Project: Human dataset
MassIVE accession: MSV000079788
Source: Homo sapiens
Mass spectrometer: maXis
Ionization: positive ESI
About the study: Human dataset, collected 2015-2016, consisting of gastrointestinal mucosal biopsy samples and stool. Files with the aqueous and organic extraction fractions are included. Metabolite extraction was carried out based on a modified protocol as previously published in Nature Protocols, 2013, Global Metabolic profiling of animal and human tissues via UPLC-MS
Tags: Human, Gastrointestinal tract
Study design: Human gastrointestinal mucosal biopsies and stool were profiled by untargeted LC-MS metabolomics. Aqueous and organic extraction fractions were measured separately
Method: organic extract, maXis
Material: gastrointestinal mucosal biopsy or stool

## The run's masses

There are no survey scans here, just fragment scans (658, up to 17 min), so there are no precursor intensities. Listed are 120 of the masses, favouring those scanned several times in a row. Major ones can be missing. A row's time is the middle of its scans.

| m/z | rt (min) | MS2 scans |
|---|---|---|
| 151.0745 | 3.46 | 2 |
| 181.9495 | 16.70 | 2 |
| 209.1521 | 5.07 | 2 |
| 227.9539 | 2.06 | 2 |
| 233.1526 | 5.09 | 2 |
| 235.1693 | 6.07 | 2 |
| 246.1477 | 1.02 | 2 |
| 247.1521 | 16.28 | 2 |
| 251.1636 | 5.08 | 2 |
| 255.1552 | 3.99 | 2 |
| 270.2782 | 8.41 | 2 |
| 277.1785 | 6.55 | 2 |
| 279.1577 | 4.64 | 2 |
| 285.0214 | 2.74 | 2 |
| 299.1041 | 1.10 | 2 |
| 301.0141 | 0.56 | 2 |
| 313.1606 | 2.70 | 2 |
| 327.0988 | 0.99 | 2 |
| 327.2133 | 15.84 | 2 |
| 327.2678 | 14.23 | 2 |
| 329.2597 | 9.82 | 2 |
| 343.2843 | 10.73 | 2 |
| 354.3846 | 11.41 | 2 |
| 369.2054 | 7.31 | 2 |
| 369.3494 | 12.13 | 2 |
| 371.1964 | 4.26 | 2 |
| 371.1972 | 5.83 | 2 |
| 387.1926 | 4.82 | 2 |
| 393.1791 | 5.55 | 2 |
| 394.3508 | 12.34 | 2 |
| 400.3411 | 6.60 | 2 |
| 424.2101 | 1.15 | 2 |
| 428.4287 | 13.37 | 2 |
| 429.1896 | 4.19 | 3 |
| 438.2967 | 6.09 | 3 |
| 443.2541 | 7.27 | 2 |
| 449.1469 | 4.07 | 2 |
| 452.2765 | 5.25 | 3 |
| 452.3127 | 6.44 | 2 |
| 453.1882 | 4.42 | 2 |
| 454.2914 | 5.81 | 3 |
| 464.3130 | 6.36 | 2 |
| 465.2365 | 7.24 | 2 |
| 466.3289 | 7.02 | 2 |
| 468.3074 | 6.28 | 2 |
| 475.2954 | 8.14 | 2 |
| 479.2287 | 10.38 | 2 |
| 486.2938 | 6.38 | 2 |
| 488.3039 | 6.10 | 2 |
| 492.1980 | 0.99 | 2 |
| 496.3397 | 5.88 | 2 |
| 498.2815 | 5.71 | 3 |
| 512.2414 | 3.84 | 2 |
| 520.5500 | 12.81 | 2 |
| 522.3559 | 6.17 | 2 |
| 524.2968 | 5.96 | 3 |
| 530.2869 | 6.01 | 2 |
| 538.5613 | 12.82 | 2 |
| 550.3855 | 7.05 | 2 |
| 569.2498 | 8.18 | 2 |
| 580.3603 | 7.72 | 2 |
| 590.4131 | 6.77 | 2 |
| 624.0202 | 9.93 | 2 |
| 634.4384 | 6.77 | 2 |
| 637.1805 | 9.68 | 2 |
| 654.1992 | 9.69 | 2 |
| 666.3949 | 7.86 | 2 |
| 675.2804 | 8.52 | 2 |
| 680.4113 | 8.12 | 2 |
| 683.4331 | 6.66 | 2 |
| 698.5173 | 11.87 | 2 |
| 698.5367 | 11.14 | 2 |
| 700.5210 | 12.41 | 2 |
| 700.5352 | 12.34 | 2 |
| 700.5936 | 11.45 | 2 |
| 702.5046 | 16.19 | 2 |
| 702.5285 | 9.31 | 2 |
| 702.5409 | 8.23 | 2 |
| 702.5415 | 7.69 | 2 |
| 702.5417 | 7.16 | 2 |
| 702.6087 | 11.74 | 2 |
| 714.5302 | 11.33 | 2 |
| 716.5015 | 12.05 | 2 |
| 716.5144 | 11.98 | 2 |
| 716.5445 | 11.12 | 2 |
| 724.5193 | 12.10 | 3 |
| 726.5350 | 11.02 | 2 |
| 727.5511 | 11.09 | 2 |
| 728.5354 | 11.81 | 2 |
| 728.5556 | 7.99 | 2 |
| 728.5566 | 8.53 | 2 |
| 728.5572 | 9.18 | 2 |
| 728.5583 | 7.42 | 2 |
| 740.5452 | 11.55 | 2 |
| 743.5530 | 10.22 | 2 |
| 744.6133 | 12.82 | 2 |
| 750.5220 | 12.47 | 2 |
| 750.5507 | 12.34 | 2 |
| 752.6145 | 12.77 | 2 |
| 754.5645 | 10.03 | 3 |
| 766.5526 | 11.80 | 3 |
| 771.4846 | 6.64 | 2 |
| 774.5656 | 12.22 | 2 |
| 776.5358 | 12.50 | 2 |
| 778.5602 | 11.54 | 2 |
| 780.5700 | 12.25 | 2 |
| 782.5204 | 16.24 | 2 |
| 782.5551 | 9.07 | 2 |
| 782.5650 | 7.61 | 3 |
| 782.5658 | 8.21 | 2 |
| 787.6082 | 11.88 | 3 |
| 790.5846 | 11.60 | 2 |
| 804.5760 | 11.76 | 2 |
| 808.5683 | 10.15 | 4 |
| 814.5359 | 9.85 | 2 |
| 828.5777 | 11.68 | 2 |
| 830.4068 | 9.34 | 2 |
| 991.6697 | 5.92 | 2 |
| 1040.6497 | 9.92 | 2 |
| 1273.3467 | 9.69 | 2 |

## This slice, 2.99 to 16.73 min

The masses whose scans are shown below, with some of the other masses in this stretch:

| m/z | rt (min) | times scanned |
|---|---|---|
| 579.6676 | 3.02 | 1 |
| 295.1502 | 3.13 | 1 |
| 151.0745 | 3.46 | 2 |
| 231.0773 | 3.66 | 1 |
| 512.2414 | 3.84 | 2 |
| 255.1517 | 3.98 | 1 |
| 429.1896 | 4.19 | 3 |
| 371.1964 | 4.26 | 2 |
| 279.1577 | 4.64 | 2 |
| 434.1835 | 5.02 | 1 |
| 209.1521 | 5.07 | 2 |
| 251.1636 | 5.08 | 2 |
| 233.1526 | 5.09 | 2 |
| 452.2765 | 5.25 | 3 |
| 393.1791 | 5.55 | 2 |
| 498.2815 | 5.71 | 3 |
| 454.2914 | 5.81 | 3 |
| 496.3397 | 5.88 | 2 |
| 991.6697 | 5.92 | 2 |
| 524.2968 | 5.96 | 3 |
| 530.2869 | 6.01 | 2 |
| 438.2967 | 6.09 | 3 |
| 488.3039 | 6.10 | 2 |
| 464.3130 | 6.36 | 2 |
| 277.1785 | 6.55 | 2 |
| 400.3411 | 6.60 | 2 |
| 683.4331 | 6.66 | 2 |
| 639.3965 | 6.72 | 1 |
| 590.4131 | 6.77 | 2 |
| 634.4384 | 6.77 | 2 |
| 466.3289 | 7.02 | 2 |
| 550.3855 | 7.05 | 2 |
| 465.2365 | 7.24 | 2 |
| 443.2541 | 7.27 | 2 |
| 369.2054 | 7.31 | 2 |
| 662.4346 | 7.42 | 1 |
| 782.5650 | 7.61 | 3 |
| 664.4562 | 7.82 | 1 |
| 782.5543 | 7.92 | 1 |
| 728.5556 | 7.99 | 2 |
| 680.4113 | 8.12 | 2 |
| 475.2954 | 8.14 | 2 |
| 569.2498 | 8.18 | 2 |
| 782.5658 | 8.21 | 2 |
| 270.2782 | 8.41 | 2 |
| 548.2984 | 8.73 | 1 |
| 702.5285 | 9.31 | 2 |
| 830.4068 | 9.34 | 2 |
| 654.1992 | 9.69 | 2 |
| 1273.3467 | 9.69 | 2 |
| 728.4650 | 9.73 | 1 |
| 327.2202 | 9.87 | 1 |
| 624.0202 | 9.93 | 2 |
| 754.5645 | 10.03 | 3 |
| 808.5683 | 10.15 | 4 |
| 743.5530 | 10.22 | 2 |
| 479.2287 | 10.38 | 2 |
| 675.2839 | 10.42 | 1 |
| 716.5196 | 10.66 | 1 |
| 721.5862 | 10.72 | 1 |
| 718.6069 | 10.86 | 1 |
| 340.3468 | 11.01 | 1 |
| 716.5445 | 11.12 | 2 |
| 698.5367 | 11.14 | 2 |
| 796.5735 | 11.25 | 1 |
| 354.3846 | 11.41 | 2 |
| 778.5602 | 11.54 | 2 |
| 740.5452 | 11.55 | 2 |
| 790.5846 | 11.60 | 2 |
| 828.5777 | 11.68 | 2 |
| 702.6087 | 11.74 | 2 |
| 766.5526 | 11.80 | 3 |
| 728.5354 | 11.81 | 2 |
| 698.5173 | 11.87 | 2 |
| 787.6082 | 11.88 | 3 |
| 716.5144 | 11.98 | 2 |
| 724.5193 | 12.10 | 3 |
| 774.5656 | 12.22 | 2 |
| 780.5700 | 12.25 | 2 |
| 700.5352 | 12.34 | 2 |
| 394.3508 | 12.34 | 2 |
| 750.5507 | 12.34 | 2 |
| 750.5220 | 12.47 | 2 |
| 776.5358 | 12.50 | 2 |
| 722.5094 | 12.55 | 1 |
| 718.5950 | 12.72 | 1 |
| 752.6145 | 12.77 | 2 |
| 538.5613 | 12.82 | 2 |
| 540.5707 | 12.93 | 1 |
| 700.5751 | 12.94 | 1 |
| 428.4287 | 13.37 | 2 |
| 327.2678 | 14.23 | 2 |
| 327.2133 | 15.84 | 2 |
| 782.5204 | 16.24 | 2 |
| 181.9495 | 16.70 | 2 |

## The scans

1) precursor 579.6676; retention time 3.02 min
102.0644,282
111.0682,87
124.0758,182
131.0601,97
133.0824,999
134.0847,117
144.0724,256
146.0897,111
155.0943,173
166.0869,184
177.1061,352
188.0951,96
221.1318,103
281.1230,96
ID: Small ions: 124.0758 C7H10NO+, 102.0644 C3H8N3O+.

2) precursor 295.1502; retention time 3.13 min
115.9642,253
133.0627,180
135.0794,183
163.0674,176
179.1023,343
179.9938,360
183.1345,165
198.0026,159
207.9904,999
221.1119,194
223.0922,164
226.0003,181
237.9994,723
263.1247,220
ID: No annotation.

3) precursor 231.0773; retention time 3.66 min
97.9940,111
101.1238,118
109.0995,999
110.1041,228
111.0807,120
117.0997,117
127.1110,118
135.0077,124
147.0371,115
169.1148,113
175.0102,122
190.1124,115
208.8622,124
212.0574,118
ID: Ranked ion formulas (unconfirmed): C10H16O4P+ 0.09. Small ions: 111.0807 C7H11O+.

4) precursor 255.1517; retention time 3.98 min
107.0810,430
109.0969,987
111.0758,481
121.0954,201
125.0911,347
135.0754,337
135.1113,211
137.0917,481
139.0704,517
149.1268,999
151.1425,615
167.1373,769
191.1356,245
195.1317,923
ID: Neutral losses: CH2O2 + H2O to 191.1356. Small ions: 121.0954 C4H13N2O2+.

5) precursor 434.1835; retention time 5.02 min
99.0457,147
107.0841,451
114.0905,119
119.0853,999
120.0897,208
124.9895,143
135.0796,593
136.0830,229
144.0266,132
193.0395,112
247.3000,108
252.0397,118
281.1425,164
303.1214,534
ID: Ranked ion formulas (unconfirmed): C21H29N3O5P+ 0.13. Small ions: 119.0853 C9H11+.

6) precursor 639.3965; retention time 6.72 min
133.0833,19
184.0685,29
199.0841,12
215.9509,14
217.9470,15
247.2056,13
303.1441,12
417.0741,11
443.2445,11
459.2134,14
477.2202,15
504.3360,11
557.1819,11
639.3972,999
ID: Tentative composition C30H60N2O10P+. A better scan would help confirm this.

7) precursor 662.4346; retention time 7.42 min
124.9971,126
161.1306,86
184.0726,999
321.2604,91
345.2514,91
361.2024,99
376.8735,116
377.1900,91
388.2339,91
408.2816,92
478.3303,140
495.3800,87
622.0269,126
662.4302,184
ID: Tentative composition C34H65NO9P+.
Peaks: 662.4302 C34H65NO9P+ precursor; 408.2816 C20H43NO5P+; 377.1900 C14H34O9P+; 345.2514 C19H38O3P+; 321.2604 C17H37O5+; 184.0726 C5H15NO4P+; 161.1306 C12H17+

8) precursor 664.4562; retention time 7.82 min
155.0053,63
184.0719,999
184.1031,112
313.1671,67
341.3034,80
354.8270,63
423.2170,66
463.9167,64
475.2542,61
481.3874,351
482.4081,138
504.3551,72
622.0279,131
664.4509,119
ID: Tentative composition C34H67NO9P+. A better scan would help confirm this.
Peaks: 664.4509 C34H67NO9P+ precursor; 341.3034 C21H41O3+; 184.0719 C5H15NO4P+

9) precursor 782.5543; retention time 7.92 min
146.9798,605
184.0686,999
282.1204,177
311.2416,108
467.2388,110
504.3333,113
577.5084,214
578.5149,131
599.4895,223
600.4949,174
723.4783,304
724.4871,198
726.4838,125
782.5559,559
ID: Neutral losses: C4H8 to 726.4838, C3H9N to 723.4783.

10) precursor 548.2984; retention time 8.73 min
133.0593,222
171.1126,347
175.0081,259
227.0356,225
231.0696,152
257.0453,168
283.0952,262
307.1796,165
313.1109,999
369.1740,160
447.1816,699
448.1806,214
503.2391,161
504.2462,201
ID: Tentative composition C26H47NO9P+. A better scan would help confirm this.

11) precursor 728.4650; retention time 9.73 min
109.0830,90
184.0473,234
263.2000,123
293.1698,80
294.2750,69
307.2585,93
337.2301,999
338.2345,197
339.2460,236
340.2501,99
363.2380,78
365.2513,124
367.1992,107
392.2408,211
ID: Unassigned.

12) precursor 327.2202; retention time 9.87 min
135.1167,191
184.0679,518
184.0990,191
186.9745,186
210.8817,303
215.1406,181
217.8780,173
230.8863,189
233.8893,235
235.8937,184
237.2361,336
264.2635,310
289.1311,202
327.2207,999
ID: Small ions: 135.1167 C10H15+.

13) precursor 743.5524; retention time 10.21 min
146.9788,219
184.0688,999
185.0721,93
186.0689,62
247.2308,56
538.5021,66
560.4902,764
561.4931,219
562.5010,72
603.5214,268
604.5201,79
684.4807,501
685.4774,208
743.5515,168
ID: Tentative composition C42H80O8P+. Another ion of the same compound would help confirm this. Much of the strong signal is not assigned to this ion.

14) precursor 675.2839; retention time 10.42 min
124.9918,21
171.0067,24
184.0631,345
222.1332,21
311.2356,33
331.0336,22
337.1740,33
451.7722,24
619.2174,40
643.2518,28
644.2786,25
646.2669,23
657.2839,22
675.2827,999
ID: Tentative composition C27H43N6O14+. The call may need more than this one scan.
Peaks: 675.2827 C27H43N6O14+ precursor; 643.2518 C26H39N6O13+ loss of CH4O; 619.2174 C23H35N6O14+ loss of C4H8

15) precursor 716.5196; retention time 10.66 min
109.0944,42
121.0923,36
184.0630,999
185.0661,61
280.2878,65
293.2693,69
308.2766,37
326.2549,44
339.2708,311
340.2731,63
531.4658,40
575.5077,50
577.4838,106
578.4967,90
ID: Tentative composition C39H75NO8P+.

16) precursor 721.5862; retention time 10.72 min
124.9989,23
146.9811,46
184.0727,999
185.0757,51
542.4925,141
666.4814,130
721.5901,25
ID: Tentatively the lipid PC O-31:1 (C39H78NO7P, [M+NH4]+).

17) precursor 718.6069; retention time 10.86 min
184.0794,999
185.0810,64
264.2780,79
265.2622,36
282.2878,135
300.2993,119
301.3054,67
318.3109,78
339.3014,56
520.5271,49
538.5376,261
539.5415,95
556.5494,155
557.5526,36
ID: Neutral losses: C6H10O5 to 556.5494, C6H12O6 to 538.5376.

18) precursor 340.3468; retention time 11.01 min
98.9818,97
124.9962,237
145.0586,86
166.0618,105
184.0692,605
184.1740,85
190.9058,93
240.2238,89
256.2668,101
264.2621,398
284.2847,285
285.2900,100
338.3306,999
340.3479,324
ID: Neutral losses: C4H8 to 284.2847.

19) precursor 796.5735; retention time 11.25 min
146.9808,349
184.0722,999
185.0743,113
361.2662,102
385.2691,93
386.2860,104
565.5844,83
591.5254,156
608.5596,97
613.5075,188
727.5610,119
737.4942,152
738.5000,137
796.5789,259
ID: Neutral losses: C3H9N to 737.4942.

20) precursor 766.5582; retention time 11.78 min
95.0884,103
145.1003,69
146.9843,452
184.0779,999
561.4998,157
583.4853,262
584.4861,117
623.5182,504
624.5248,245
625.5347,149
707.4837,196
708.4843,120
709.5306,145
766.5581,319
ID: Neutral losses: C3H9N to 707.4837, C2H8NO4P to 625.5347. Small ions: 145.1003 C11H13+.

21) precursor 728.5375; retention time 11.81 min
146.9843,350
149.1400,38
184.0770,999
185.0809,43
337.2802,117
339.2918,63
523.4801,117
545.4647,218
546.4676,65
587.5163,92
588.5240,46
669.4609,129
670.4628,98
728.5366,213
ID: Tentative composition C44H75NO5P+. Another ion of the same compound would help confirm this.

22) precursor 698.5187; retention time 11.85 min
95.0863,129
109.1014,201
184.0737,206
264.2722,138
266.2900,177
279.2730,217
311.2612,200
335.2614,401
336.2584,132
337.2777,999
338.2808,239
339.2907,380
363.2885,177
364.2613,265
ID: Small ions: 109.1014 C8H13+.

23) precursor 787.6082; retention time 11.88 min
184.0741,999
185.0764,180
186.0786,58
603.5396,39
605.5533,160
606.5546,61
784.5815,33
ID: Tentative composition C44H85NO8P+. The selected precursor is its M+1 isotope peak.

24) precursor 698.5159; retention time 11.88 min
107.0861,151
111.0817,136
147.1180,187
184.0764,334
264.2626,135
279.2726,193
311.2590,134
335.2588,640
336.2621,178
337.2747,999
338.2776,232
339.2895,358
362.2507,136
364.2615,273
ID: Tentative composition C39H73NO7P+. A better scan would help confirm this.
Peaks: 364.2615 C25H34NO+

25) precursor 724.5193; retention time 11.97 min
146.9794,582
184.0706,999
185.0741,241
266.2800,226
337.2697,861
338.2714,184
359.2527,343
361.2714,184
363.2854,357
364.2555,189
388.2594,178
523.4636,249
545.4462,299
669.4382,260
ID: Tentative composition C41H75NO7P+. A better scan would help confirm this.
Peaks: 364.2555 C18H39NO4P+; 363.2854 C23H39O3+; 361.2714 C23H37O3+; 359.2527 C23H35O3+; 337.2697 C21H37O3+; 266.2800 C18H36N+; 184.0706 C5H15NO4P+

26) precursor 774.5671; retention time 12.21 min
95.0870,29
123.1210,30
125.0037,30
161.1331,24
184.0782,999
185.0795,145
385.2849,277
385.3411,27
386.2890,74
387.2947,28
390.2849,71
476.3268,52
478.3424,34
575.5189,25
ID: Tentative composition C42H81NO9P+. A better scan would help confirm this. Much of the strong signal is not assigned to this ion.

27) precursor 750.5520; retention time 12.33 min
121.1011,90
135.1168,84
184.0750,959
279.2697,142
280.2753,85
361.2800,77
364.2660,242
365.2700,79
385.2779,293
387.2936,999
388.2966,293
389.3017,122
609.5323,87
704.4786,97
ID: Ranked ion formulas (unconfirmed): C43H76NO9+ 0.25. Small ions: 135.1168 C10H15+, 121.1011 C9H13+.

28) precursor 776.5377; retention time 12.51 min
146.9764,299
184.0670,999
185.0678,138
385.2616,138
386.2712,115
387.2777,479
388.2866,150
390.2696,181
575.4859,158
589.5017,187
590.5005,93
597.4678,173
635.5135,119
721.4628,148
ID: Tentative composition C41H79NO10P+.

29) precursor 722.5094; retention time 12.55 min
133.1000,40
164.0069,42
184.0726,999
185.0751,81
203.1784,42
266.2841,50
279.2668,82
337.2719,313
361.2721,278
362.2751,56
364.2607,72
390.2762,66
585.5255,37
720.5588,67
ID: Tentative composition C39H74NNaO7P+. Class: Glycerophospholipids.
Peaks: 361.2721 C23H37O3+; 337.2719 C21H37O3+; 279.2668 C19H35O+; 266.2841 C18H36N+; 203.1784 C15H23+; 164.0069 C2H8NNaO4P+

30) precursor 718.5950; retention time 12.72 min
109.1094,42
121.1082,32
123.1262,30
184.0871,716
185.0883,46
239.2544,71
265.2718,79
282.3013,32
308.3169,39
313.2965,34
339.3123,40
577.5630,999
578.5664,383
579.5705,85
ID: Tentative composition C44H80NO6+. A better scan would help confirm this.
Peaks: 577.5630 C42H73+

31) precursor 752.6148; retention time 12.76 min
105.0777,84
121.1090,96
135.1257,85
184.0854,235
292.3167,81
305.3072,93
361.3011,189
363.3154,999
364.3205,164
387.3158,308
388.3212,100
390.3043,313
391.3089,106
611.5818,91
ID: Ranked ion formulas (unconfirmed): C41H87NO8P+ 0.21.

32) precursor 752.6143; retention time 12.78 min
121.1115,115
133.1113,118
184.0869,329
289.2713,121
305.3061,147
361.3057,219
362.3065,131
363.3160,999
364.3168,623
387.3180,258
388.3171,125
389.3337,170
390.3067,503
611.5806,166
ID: Not annotated.

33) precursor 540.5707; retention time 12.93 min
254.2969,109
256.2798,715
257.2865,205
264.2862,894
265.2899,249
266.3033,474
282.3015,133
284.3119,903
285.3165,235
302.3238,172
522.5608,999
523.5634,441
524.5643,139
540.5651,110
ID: Tentative composition C35H74NO2+. Much of the strong signal is not assigned to this ion.

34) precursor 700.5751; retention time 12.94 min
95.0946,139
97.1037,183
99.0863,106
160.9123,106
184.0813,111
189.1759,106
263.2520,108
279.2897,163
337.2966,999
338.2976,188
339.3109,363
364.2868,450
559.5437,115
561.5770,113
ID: Tentatively the lipid HexCer 34:1;O2 (C40H77NO8, [M+H]+). A better scan would help confirm this.
Peaks: 559.5437 C38H71O2+; 184.0813 C5H14NO6+

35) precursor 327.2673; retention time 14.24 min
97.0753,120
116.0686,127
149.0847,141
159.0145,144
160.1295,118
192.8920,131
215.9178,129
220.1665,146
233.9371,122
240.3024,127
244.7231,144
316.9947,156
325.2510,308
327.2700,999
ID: Small ions: 116.0686 C5H10NO2+, 97.0753 C5H9N2+.

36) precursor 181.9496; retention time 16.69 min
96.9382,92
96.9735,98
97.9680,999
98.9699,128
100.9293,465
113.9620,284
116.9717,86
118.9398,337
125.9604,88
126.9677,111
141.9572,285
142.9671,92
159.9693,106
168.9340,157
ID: Likely inorganic or metal-containing ion.

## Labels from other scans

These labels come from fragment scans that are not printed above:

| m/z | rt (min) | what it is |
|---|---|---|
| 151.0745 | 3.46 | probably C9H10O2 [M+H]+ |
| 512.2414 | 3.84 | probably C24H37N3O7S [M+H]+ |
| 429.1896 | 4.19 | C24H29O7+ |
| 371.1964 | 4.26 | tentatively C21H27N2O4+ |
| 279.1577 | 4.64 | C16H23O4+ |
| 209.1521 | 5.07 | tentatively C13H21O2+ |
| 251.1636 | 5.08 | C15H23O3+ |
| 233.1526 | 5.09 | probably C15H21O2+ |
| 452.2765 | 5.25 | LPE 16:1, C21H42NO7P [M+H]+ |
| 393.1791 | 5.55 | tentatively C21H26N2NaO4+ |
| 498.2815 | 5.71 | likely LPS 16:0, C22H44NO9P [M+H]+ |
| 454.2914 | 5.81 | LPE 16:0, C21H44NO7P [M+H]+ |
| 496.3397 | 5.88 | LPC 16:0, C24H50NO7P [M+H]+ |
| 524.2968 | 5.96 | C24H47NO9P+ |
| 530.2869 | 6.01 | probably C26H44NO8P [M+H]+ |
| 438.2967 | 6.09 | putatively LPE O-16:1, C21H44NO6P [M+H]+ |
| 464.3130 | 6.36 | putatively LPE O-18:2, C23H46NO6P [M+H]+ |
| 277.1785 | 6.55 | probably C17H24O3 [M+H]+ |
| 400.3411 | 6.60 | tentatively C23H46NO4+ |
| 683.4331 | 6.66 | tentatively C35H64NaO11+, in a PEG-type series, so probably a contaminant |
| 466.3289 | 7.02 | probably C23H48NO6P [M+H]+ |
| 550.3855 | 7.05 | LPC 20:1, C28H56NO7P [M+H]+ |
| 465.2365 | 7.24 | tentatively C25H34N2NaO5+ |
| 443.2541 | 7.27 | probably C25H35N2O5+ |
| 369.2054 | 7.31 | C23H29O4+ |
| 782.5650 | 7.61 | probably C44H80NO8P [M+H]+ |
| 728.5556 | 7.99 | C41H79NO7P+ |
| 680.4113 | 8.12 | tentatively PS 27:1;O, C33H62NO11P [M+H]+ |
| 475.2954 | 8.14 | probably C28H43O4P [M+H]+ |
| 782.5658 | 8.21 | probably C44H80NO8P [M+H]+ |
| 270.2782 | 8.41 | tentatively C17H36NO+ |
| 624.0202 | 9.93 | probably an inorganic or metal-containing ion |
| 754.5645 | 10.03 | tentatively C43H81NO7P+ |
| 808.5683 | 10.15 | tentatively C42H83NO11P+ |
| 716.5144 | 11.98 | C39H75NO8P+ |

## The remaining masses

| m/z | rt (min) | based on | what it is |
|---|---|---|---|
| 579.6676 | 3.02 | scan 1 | unknown |
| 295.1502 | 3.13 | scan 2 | unknown |
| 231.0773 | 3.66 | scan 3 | unknown |
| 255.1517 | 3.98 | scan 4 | unknown |
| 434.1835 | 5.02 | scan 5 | unknown |
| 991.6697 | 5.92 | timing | probably [2M+H]+ of the molecule that gives 496.3397 (LPC 16:0) |
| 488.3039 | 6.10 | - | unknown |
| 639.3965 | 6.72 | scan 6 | tentatively C30H60N2O10P+ |
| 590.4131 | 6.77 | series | likely a PEG-type polymer or detergent, in a series 44.026 Da apart in neutral mass |
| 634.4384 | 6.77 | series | likely a PEG-type polymer or detergent, in a series 44.026 Da apart in neutral mass |
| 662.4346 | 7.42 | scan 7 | tentatively C34H65NO9P+ |
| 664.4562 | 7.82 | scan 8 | tentatively C34H67NO9P+ |
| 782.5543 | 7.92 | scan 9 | unknown |
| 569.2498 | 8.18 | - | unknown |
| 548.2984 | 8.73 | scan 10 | tentatively C26H47NO9P+ |
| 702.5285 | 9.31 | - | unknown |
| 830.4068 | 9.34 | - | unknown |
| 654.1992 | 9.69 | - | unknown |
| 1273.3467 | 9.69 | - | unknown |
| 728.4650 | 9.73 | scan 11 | unknown |
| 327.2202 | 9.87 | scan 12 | unknown |
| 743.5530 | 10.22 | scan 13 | tentatively C42H80O8P+ (the spectrum may be mixed) |
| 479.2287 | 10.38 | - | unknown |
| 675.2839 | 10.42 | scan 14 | tentatively C27H43N6O14+ |
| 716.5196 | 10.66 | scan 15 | tentatively C39H75NO8P+ |
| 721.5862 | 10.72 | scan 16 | tentatively PC O-31:1, C39H78NO7P [M+NH4]+ |
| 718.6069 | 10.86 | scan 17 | unknown |
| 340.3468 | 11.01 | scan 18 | unknown |
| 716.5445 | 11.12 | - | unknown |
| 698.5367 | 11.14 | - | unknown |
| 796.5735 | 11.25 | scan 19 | unknown |
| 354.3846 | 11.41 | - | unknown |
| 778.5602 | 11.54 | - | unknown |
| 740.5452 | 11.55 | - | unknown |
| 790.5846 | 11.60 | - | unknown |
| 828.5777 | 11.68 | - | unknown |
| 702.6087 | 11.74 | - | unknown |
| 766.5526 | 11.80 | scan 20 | unknown |
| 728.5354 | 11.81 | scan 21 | tentatively C44H75NO5P+ |
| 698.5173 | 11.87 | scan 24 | tentatively C39H73NO7P+ |
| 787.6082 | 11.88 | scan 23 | perhaps an isotope peak of C44H85NO8P+ |
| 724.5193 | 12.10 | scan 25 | tentatively C41H75NO7P+ |
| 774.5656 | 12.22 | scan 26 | tentatively C42H81NO9P+ (the spectrum may be mixed) |
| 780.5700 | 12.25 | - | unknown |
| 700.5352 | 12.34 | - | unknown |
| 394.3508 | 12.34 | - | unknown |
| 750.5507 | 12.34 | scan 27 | unknown |
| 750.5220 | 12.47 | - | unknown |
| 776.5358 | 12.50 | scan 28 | tentatively C41H79NO10P+ |
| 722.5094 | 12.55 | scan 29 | tentatively C39H74NNaO7P+ |
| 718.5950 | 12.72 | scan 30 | tentatively C44H80NO6+ |
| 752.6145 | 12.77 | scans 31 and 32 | unknown |
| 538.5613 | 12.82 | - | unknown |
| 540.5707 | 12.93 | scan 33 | tentatively C35H74NO2+ (the spectrum may be mixed) |
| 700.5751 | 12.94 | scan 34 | tentatively HexCer 34:1;O2, C40H77NO8 [M+H]+ |
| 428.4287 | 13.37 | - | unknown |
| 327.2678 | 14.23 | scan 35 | unknown |
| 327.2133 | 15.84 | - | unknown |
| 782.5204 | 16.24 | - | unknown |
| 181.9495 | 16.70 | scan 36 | probably an inorganic or metal-containing ion |

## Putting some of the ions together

- At 5.88 min, 2 masses probably come from one molecule, LPC 16:0 (C24H50NO7P): 496.3397 [M+H]+ and 991.6697 [2M+H]+.